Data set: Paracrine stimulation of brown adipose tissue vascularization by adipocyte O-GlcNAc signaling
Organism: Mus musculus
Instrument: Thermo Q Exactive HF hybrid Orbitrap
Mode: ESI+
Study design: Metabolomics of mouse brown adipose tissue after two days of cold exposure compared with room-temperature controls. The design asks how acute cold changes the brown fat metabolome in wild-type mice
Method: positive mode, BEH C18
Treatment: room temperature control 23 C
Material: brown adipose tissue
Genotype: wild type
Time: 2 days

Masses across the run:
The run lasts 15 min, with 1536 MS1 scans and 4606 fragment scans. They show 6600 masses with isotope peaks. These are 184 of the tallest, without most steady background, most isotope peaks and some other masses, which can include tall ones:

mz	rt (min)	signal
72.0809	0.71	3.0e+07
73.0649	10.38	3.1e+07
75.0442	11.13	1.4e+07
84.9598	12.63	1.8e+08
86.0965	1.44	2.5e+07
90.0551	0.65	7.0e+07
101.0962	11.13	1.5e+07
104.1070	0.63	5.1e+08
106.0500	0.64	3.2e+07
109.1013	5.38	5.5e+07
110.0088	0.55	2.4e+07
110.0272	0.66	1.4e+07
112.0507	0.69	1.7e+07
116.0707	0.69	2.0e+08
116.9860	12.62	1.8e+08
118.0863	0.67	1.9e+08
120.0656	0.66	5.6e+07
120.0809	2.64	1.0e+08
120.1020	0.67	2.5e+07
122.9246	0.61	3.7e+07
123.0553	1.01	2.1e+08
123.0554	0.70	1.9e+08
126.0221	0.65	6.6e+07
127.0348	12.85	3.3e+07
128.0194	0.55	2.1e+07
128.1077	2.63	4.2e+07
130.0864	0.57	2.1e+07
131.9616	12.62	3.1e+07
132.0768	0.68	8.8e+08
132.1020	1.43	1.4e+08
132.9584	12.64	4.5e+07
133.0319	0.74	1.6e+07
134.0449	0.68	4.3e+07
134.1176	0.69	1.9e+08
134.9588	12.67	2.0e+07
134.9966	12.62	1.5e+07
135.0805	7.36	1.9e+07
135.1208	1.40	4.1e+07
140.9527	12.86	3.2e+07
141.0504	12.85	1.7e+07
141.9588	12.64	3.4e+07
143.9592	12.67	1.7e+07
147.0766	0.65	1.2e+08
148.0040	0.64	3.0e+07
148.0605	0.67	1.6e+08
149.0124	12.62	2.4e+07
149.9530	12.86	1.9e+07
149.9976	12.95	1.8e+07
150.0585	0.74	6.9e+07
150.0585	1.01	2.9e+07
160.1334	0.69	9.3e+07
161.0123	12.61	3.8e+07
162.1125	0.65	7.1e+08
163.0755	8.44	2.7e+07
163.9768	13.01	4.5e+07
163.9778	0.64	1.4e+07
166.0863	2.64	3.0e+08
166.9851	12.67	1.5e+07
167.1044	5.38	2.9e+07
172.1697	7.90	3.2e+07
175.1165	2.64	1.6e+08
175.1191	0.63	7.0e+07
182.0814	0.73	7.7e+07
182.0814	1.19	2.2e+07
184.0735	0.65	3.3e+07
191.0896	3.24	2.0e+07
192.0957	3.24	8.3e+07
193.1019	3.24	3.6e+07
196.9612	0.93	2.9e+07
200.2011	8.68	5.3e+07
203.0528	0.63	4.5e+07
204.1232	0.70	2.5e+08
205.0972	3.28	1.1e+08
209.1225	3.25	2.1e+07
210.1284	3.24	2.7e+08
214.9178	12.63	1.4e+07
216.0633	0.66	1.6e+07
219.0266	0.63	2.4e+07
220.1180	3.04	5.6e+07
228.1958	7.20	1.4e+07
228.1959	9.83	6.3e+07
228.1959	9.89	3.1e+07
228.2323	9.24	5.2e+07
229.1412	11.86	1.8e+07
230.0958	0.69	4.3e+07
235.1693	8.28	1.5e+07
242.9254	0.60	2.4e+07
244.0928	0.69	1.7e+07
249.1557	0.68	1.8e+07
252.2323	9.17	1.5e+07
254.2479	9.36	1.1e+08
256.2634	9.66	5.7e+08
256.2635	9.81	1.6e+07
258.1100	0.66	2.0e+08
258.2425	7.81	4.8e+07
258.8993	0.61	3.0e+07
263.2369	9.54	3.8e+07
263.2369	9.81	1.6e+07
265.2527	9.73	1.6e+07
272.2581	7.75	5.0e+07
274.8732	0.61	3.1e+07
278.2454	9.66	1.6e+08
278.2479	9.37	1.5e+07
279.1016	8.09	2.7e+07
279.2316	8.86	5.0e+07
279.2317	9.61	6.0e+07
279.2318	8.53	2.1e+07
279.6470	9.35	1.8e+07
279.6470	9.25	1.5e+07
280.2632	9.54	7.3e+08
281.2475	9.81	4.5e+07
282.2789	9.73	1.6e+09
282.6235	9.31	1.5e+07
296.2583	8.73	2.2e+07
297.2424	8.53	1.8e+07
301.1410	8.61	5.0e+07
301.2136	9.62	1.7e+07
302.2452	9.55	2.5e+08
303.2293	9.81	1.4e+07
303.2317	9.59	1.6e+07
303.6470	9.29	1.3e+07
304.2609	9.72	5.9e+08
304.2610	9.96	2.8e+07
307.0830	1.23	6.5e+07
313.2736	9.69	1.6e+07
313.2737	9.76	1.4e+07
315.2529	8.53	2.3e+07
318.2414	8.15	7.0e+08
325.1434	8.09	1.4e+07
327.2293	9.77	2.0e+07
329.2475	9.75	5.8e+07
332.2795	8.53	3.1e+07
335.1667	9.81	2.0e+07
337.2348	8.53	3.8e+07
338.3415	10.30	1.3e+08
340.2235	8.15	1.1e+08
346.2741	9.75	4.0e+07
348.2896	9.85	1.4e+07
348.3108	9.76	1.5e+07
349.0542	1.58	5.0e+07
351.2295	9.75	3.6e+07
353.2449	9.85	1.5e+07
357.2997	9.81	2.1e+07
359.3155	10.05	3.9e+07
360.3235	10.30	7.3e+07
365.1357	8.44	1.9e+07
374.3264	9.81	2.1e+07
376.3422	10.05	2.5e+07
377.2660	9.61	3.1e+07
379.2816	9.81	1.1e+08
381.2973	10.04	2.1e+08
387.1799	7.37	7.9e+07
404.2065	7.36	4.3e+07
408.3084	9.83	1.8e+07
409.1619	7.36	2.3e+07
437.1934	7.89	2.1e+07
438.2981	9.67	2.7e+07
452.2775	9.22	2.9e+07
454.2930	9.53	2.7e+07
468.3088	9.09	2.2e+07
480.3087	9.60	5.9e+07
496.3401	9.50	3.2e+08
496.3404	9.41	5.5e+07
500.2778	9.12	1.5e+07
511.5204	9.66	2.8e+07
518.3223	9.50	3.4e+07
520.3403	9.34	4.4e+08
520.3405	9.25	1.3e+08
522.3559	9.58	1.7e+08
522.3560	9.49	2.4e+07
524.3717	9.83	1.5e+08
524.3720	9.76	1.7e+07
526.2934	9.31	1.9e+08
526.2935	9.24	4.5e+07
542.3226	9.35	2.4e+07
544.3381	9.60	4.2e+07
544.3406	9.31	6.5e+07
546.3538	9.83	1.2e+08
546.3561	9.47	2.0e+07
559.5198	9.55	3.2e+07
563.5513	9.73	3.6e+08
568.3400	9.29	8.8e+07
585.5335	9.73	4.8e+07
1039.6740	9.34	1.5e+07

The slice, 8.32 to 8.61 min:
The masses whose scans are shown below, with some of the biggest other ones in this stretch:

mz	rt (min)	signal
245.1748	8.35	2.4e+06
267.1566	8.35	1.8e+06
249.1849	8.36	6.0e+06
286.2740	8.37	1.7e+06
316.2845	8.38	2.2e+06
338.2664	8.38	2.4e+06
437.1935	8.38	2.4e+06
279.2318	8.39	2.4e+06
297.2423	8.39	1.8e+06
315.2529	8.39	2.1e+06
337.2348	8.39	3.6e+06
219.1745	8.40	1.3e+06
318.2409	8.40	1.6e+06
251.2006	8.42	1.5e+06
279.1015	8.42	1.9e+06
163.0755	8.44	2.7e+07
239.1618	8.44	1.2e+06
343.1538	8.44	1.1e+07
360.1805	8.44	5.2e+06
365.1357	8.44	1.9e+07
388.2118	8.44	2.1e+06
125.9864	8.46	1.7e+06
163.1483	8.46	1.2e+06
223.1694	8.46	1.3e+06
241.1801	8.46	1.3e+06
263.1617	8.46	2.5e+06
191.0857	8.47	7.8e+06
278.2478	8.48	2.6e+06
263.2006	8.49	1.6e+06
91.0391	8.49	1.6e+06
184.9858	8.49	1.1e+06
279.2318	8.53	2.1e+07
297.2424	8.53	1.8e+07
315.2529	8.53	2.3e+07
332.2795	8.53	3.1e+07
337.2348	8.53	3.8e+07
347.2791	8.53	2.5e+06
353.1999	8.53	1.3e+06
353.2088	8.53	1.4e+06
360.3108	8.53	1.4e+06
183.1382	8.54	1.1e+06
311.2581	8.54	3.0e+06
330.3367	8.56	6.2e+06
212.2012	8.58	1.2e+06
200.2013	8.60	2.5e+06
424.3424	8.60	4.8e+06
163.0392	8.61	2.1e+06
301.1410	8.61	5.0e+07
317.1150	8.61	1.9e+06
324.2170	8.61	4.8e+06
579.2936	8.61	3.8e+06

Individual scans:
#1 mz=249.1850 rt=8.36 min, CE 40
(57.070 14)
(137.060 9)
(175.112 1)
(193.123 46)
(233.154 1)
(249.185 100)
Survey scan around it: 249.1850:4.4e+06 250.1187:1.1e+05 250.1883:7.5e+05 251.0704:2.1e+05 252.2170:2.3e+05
The ion is C16H25O2+. Confidence 1.00.
Annotated peaks: 57.070 = C4H9+; 137.060 = C8H9O2+; 193.123 = C12H17O2+ loss of C4H8; 249.185 = precursor

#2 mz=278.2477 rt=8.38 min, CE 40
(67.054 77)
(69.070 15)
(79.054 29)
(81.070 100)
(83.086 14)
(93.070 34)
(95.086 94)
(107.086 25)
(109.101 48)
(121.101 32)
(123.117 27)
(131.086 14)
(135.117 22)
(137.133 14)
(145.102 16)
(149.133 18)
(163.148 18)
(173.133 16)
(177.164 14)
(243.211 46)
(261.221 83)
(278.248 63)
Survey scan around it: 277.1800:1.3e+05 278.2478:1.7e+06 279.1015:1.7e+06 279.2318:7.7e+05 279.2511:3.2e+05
The ion is C18H32NO+. Confidence 0.98. Likely class: Fatty Acyls.
Annotated peaks: 67.054 = C5H7+; 69.070 = C5H9+; 79.054 = C6H7+; 81.070 = C6H9+; 83.086 = C6H11+; 93.070 = C7H9+; 95.086 = C7H11+; 107.086 = C8H11+; 109.101 = C8H13+; 121.101 = C9H13+; 123.117 = C9H15+; 131.086 = C10H11+; 135.117 = C10H15+; 137.133 = C10H17+; 145.102 = C11H13+; 149.133 = C11H17+; 163.148 = C12H19+; 177.164 = C13H21+; 243.211 = C18H27+ loss of H2O + NH3; 261.221 = C18H29O+ loss of NH3; 278.248 = precursor

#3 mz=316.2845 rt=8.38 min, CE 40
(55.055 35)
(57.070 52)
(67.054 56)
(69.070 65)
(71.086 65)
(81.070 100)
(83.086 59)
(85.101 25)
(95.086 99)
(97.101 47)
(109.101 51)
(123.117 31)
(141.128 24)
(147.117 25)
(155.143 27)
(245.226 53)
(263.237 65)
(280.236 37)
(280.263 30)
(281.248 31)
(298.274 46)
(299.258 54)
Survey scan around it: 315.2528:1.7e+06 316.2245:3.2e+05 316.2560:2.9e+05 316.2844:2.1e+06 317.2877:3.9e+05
The ion is C18H38NO3+. Confidence 1.00.
Annotated peaks: 55.055 = C4H7+; 57.070 = C4H9+; 67.054 = C5H7+; 69.070 = C5H9+; 71.086 = C5H11+; 81.070 = C6H9+; 83.086 = C6H11+; 85.101 = C6H13+; 95.086 = C7H11+; 97.101 = C7H13+; 109.101 = C8H13+; 123.117 = C9H15+; 141.128 = C9H17O+; 147.117 = C11H15+; 155.143 = C10H19O+; 245.226 = C18H29+; 263.237 = C18H31O+ loss of 2 H2O + NH3; 280.263 = C18H34NO+ loss of 2 H2O; 281.248 = C18H33O2+ loss of H2O + NH3; 298.274 = C18H36NO2+ loss of H2O; 299.258 = C18H35O3+ loss of NH3

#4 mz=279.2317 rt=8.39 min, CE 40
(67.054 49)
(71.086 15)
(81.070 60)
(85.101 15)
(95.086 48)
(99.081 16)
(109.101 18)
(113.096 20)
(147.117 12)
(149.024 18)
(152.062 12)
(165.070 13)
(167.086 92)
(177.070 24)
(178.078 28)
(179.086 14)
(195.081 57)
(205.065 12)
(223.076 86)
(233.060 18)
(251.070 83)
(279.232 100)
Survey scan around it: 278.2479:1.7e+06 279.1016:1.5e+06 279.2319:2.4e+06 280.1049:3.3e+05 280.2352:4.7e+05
The ion is C18H31O2+. This scan alone may not settle the call. Some main peaks are unassigned, so the spectrum may be mixed.

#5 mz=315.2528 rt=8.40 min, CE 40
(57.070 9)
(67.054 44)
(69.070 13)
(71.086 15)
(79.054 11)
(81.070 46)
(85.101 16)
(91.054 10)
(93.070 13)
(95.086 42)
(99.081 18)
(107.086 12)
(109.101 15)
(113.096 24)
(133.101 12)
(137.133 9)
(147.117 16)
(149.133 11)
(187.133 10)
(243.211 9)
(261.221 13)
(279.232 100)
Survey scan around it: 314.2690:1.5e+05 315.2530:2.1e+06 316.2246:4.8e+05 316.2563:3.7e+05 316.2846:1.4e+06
Ion C18H35O4+, likely [M+H]+ of C18H34O4; structure open. Confidence 0.93. Likely class: Fatty Acyls.
Annotated peaks: 57.070 = C4H9+; 67.054 = C5H7+; 69.070 = C5H9+; 71.086 = C5H11+; 79.054 = C6H7+; 81.070 = C6H9+; 85.101 = C6H13+; 91.054 = C7H7+; 93.070 = C7H9+; 95.086 = C7H11+; 99.081 = C6H11O+; 107.086 = C8H11+; 109.101 = C8H13+; 113.096 = C7H13O+; 133.101 = C10H13+; 137.133 = C10H17+; 147.117 = C11H15+; 149.133 = C11H17+; 187.133 = C10H19O3+; 243.211 = C18H27+; 261.221 = C18H29O+ loss of 3 H2O; 279.232 = C18H31O2+ loss of 2 H2O

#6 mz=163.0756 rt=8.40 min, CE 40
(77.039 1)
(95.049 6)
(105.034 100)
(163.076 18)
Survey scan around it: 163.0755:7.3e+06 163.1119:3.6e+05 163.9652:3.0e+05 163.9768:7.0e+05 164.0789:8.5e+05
Ion C10H11O2+, likely [M+H]+ of C10H10O2; structure open. Confidence 0.77.
Annotated peaks: 95.049 = C6H7O+ loss of C4H4O; 105.034 = C7H5O+ loss of C3H6O; 163.076 = precursor

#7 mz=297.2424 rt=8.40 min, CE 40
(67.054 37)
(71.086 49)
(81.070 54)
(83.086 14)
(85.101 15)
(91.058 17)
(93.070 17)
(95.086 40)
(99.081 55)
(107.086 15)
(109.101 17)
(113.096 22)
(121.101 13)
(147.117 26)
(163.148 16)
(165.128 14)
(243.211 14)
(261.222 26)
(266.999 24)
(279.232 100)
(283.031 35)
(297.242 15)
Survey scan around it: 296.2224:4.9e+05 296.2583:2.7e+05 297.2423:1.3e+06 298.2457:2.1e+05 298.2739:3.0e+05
Appears at about the same time as scan 5, and the two masses fit one molecule, C18H34O4, as [M+H]+ there and [M+H-H2O]+ here. So this ion is probably C18H33O3+.
Annotated peaks: 67.054 = C5H7+; 71.086 = C5H11+; 81.070 = C6H9+; 83.086 = C6H11+; 85.101 = C6H13+; 93.070 = C7H9+; 95.086 = C7H11+; 99.081 = C6H11O+; 107.086 = C8H11+; 109.101 = C8H13+; 113.096 = C7H13O+; 121.101 = C9H13+; 147.117 = C11H15+; 163.148 = C12H19+; 165.128 = C11H17O+; 243.211 = C18H27+ loss of 3 H2O; 261.222 = C18H29O+ loss of 2 H2O; 279.232 = C18H31O2+ loss of H2O; 297.242 = precursor

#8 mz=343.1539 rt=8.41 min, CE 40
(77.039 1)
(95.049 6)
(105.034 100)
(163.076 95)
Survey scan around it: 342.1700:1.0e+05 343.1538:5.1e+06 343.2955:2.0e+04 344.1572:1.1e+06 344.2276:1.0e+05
[M+H]+ of C20H22O5; best candidate, uncertain: Di(propylene glycol) dibenzoate, CC(COCC(C)OC(=O)c1ccccc1)OC(=O)c1ccccc1. Confidence 0.52. Likely class: Benzene and substituted derivatives.
Possible structures for C20H22O5 [M+H]+ (probability): 0.52 Di(propylene glycol) dibenzoate, CC(COCC(C)OC(=O)c1ccccc1)OC(=O)c1ccccc1; 0.22 2-(2-benzoyloxypropoxy)propyl benzoate, CC(COC(=O)c1ccccc1)OCC(C)OC(=O)c1ccccc1; 0.12 3-(3-benzoyloxypropoxy)propyl benzoate, O=C(OCCCOCCCOC(=O)c1ccccc1)c1ccccc1; 0.06 2-(1-benzoyloxypropan-2-yloxy)propyl benzoate, CC(COC(=O)c1ccccc1)OC(C)COC(=O)c1ccccc1; 0.08 other
Annotated peaks: 95.049 = C6H7O+; 105.034 = C7H5O+; 163.076 = C10H11O2+

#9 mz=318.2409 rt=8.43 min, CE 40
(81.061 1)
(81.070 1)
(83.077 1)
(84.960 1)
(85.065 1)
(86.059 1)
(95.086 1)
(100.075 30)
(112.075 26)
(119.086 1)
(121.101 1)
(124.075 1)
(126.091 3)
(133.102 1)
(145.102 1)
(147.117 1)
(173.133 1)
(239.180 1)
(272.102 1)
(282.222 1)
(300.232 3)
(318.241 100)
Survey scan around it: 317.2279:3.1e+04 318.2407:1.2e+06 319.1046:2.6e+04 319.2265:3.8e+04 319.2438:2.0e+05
The ion is C18H33NNaO2+. This ion alone may not settle the call. Confidence 0.97.
Annotated peaks: 100.075 = C5H10NO+; 112.075 = C6H10NO+; 126.091 = C7H12NO+; 318.241 = precursor

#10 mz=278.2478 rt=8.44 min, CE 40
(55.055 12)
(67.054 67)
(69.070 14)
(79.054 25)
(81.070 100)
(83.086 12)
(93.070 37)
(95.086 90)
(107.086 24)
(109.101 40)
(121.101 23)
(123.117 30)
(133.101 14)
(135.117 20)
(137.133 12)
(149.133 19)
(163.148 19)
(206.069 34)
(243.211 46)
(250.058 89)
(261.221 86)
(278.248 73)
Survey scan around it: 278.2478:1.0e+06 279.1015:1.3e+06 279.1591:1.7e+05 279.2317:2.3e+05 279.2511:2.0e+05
The ion is C18H32NO+. Confidence 0.94.
Annotated peaks: 55.055 = C4H7+; 67.054 = C5H7+; 69.070 = C5H9+; 79.054 = C6H7+; 81.070 = C6H9+; 83.086 = C6H11+; 93.070 = C7H9+; 95.086 = C7H11+; 107.086 = C8H11+; 109.101 = C8H13+; 121.101 = C9H13+; 123.117 = C9H15+; 133.101 = C10H13+; 135.117 = C10H15+; 137.133 = C10H17+; 149.133 = C11H17+; 163.148 = C12H19+; 243.211 = C18H27+ loss of H2O + NH3; 261.221 = C18H29O+ loss of NH3; 278.248 = precursor

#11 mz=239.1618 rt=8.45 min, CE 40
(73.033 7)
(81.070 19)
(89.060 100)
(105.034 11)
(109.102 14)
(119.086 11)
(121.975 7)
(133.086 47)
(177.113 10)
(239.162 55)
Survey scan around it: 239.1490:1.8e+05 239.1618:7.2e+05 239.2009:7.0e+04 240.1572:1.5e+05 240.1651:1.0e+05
Formula candidates: C12H24NaO3+, score 0.16.

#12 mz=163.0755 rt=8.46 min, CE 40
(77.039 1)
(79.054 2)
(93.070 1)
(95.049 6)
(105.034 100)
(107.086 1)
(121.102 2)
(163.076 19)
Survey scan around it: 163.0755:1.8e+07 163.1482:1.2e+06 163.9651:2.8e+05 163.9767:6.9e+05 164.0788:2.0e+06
The ion is C10H11O2+. Confidence 1.00.
Annotated peaks: 95.049 = C6H7O+ loss of C4H4O; 105.034 = C7H5O+ loss of C3H6O; 163.076 = precursor

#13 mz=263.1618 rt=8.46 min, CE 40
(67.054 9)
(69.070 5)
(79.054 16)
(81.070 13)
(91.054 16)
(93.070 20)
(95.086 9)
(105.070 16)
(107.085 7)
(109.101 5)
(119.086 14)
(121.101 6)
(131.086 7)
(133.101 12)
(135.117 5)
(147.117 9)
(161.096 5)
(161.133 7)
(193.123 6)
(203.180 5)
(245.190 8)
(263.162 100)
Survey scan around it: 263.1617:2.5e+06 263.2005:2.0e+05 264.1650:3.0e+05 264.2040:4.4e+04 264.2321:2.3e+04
Best ion formula, uncertain: C14H24NaO3+. The call may need more than this one scan. Confidence 0.68.
Annotated peaks: 67.054 = C5H7+; 69.070 = C5H9+; 79.054 = C6H7+; 81.070 = C6H9+; 91.054 = C7H7+; 93.070 = C7H9+; 95.086 = C7H11+; 105.070 = C8H9+; 107.085 = C8H11+; 109.101 = C8H13+; 119.086 = C9H11+; 121.101 = C9H13+; 131.086 = C10H11+; 133.101 = C10H13+; 135.117 = C10H15+; 147.117 = C11H15+; 161.096 = C11H13O+; 161.133 = C12H17+; 193.123 = C12H17O2+; 263.162 = precursor

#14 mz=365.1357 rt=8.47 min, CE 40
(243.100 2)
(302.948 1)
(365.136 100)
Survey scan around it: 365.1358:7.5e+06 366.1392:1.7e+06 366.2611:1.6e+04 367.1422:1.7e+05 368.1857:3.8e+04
Elutes with scan 8, and the two masses fit one molecule, C20H22O5, as [M+H]+ there and [M+Na]+ here. That would make the ion C20H22NaO5+.
Annotated peaks: 243.100 = C13H16NaO3+; 365.136 = precursor

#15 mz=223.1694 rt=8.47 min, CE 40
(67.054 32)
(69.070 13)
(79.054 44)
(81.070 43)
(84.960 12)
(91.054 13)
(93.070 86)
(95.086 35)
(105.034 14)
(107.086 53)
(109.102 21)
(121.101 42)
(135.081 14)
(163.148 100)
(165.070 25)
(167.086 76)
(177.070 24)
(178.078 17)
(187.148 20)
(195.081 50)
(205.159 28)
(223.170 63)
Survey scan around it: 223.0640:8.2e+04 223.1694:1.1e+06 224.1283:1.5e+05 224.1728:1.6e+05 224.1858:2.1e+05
The ion is C14H23O2+. Confidence 1.00.
Annotated peaks: 67.054 = C5H7+; 69.070 = C5H9+; 79.054 = C6H7+; 81.070 = C6H9+; 91.054 = C7H7+; 93.070 = C7H9+; 95.086 = C7H11+; 105.034 = C7H5O+; 107.086 = C8H11+; 109.102 = C8H13+; 121.101 = C9H13+; 135.081 = C9H11O+ loss of C5H12O; 163.148 = C12H19+ loss of C2H4O2; 187.148 = C14H19+ loss of 2 H2O; 205.159 = C14H21O+ loss of H2O; 223.170 = precursor

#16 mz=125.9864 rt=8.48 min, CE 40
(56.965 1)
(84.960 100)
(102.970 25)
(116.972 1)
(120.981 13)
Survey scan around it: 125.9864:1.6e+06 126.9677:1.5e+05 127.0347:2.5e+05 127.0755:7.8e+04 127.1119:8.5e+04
Probably not a sample metabolite as such: calcium adduct ion, CaC3H4NO2+. Confidence 0.65.

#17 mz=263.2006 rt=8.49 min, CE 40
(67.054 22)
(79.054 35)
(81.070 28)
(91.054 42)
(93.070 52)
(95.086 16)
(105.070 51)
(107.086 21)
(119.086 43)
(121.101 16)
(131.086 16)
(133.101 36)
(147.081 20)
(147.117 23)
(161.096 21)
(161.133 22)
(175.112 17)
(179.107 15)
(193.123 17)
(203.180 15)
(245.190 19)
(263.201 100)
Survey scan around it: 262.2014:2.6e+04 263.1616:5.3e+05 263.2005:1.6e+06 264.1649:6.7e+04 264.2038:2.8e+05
The ion is C17H27O2+. Confidence 1.00.
Annotated peaks: 67.054 = C5H7+; 79.054 = C6H7+; 81.070 = C6H9+; 91.054 = C7H7+; 93.070 = C7H9+; 95.086 = C7H11+; 105.070 = C8H9+; 107.086 = C8H11+; 119.086 = C9H11+; 121.101 = C9H13+; 131.086 = C10H11+; 133.101 = C10H13+; 147.081 = C10H11O+; 147.117 = C11H15+; 161.096 = C11H13O+; 161.133 = C12H17+; 175.112 = C12H15O+ loss of C5H12O; 179.107 = C11H15O2+ loss of C6H12; 193.123 = C12H17O2+ loss of C5H10; 203.180 = C15H23+ loss of C2H4O2; 245.190 = C17H25O+ loss of H2O; 263.201 = precursor

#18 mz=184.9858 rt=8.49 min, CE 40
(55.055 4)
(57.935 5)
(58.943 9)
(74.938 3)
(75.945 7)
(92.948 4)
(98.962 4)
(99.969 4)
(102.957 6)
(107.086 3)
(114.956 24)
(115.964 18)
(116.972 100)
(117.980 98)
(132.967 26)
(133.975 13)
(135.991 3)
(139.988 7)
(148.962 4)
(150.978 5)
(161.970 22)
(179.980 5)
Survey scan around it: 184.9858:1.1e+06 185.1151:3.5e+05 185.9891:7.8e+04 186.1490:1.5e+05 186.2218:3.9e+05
Likely inorganic or metal-containing ion. Confidence 0.80.

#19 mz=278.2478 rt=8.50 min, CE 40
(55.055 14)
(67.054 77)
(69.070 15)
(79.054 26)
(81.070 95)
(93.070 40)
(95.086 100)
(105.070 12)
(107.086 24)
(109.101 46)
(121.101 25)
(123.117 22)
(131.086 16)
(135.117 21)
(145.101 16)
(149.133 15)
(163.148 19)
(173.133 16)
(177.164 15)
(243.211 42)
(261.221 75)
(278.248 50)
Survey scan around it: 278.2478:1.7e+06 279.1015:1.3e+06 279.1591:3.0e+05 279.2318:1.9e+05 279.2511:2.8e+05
The ion is C18H32NO+. Confidence 0.98.
Annotated peaks: 55.055 = C4H7+; 67.054 = C5H7+; 69.070 = C5H9+; 79.054 = C6H7+; 81.070 = C6H9+; 93.070 = C7H9+; 95.086 = C7H11+; 105.070 = C8H9+; 107.086 = C8H11+; 109.101 = C8H13+; 121.101 = C9H13+; 123.117 = C9H15+; 131.086 = C10H11+; 135.117 = C10H15+; 145.101 = C11H13+; 149.133 = C11H17+; 163.148 = C12H19+; 177.164 = C13H21+; 243.211 = C18H27+ loss of H2O + NH3; 261.221 = C18H29O+ loss of NH3; 278.248 = precursor

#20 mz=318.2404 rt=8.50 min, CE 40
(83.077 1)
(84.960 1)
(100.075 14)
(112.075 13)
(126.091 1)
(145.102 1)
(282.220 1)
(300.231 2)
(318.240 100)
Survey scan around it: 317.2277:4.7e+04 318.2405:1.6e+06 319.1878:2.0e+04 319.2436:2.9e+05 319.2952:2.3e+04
The ion is C18H33NNaO2+. This ion alone may not settle the call. Confidence 0.97.
Annotated peaks: 100.075 = C5H10NO+; 112.075 = C6H10NO+; 126.091 = C7H12NO+; 300.231 = C18H31NNaO+ loss of H2O; 318.240 = precursor

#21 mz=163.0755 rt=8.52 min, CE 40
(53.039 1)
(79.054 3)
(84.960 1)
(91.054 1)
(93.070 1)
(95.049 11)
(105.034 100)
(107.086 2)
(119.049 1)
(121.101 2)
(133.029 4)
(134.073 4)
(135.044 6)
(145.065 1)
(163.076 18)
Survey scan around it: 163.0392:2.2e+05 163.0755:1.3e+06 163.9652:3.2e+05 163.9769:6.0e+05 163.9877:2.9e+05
The ion is C10H11O2+. Confidence 1.00.
Annotated peaks: 95.049 = C6H7O+ loss of C4H4O; 105.034 = C7H5O+ loss of C3H6O; 135.044 = C8H7O2+ loss of C2H4; 163.076 = precursor

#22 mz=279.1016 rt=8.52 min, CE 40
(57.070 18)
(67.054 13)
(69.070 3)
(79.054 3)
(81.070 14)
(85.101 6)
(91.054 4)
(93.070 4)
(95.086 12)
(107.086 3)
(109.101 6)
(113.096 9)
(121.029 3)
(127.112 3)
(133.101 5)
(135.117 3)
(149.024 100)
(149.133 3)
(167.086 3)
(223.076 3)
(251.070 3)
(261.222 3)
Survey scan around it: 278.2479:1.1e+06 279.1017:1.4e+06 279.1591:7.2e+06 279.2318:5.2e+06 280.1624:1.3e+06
The ion is C18H15O3+. Confidence 0.98.
Annotated peaks: 67.054 = C5H7+; 81.070 = C6H9+; 93.070 = C7H9+; 149.024 = C8H5O3+

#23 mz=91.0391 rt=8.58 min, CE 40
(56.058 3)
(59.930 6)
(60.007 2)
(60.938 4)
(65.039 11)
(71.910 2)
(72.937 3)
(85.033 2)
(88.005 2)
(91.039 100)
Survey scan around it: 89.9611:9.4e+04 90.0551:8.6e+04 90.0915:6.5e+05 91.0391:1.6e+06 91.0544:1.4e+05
The ion is C3H7O3+.

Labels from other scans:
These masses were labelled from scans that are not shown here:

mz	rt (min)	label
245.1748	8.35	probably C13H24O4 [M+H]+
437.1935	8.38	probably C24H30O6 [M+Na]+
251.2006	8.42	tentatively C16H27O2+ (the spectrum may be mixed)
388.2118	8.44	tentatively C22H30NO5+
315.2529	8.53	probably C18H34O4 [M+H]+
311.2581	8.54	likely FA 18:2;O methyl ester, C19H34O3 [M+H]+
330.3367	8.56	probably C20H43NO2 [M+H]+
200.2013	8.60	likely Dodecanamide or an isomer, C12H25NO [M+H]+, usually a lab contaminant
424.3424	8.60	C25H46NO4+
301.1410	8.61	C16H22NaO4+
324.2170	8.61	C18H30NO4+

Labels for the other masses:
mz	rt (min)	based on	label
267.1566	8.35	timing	probably [M+Na]+ of the molecule that gives 245.1748 (C13H24O4)
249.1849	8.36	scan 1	C16H25O2+
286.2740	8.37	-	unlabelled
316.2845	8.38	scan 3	C18H38NO3+
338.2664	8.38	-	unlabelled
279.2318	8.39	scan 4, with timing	probably [M+H-2H2O]+ of the molecule that gives 315.2529 (C18H34O4)
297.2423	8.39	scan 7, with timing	probably [M+H-H2O]+ of the molecule that gives 315.2529 (C18H34O4)
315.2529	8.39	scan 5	probably C18H34O4 [M+H]+
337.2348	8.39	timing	probably [M+Na]+ of the molecule that gives 315.2529 (C18H34O4)
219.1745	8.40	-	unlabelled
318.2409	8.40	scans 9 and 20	probably C18H33NNaO2+
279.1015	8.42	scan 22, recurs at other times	C18H15O3+ (perhaps background, or a peak's tail)
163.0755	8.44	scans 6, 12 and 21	probably C10H10O2 [M+H]+
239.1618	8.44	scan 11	unlabelled
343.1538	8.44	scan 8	tentatively Di(propylene glycol) dibenzoate, C20H22O5 [M+H]+, usually a lab contaminant
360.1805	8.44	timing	probably [M+NH4]+ of the molecule that gives 343.1538 (tentatively Di(propylene glycol) dibenzoate), usually a lab contaminant
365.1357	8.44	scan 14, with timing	probably [M+Na]+ of the molecule that gives 343.1538 (tentatively Di(propylene glycol) dibenzoate), usually a lab contaminant
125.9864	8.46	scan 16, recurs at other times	probably a calcium adduct ion (perhaps background, or a peak's tail)
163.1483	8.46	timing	probably an in-source fragment of the molecule that gives 278.2478 (C18H32NO+)
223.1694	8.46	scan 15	C14H23O2+
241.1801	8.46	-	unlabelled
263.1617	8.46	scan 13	tentatively C14H24NaO3+
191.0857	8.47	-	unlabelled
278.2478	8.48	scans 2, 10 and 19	C18H32NO+
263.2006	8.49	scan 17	C17H27O2+
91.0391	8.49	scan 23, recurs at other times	probably C3H7O3+ (perhaps background, or a peak's tail)
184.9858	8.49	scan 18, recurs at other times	probably an inorganic or metal-containing ion (perhaps background, or a peak's tail)
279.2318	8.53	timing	probably [M+H-2H2O]+ of the molecule that gives 315.2529 (C18H34O4)
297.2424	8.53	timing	probably [M+H-H2O]+ of the molecule that gives 315.2529 (C18H34O4)
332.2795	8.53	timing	probably [M+NH4]+ of the molecule that gives 315.2529 (C18H34O4)
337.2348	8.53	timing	probably [M+Na]+ of the molecule that gives 315.2529 (C18H34O4)
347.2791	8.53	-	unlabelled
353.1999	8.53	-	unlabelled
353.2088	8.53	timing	probably [M+K]+ of the molecule that gives 315.2529 (C18H34O4)
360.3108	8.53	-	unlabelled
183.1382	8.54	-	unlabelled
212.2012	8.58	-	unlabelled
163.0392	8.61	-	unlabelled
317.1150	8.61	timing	probably [M+K]+ of the molecule that gives 301.1410 (C16H22O4)
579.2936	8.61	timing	probably [2M+Na]+ of the molecule that gives 301.1410 (C16H22O4)

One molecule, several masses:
- At 8.35 min, 2 masses probably come from one molecule, C13H24O4: 245.1748 [M+H]+ and 267.1566 [M+Na]+.
- At 8.39 min, 4 masses probably come from one molecule, C18H34O4: 315.2529 [M+H]+, 337.2348 [M+Na]+, 297.2423 [M+H-H2O]+ and 279.2318 [M+H-2H2O]+.
- At 8.44 min, 3 masses probably come from one molecule, tentatively Di(propylene glycol) dibenzoate (C20H22O5), usually a lab contaminant: 343.1538 [M+H]+, 365.1357 [M+Na]+ and 360.1805 [M+NH4]+.
- At 8.53 min, 6 masses probably come from one molecule, C18H34O4: 315.2529 [M+H]+, 337.2348 [M+Na]+, 332.2795 [M+NH4]+, 353.2088 [M+K]+, 297.2424 [M+H-H2O]+ and 279.2318 [M+H-2H2O]+.
- At 8.61 min, 3 masses probably come from one molecule, C16H22O4: 301.1410 [M+Na]+, 317.1150 [M+K]+ and 579.2936 [2M+Na]+.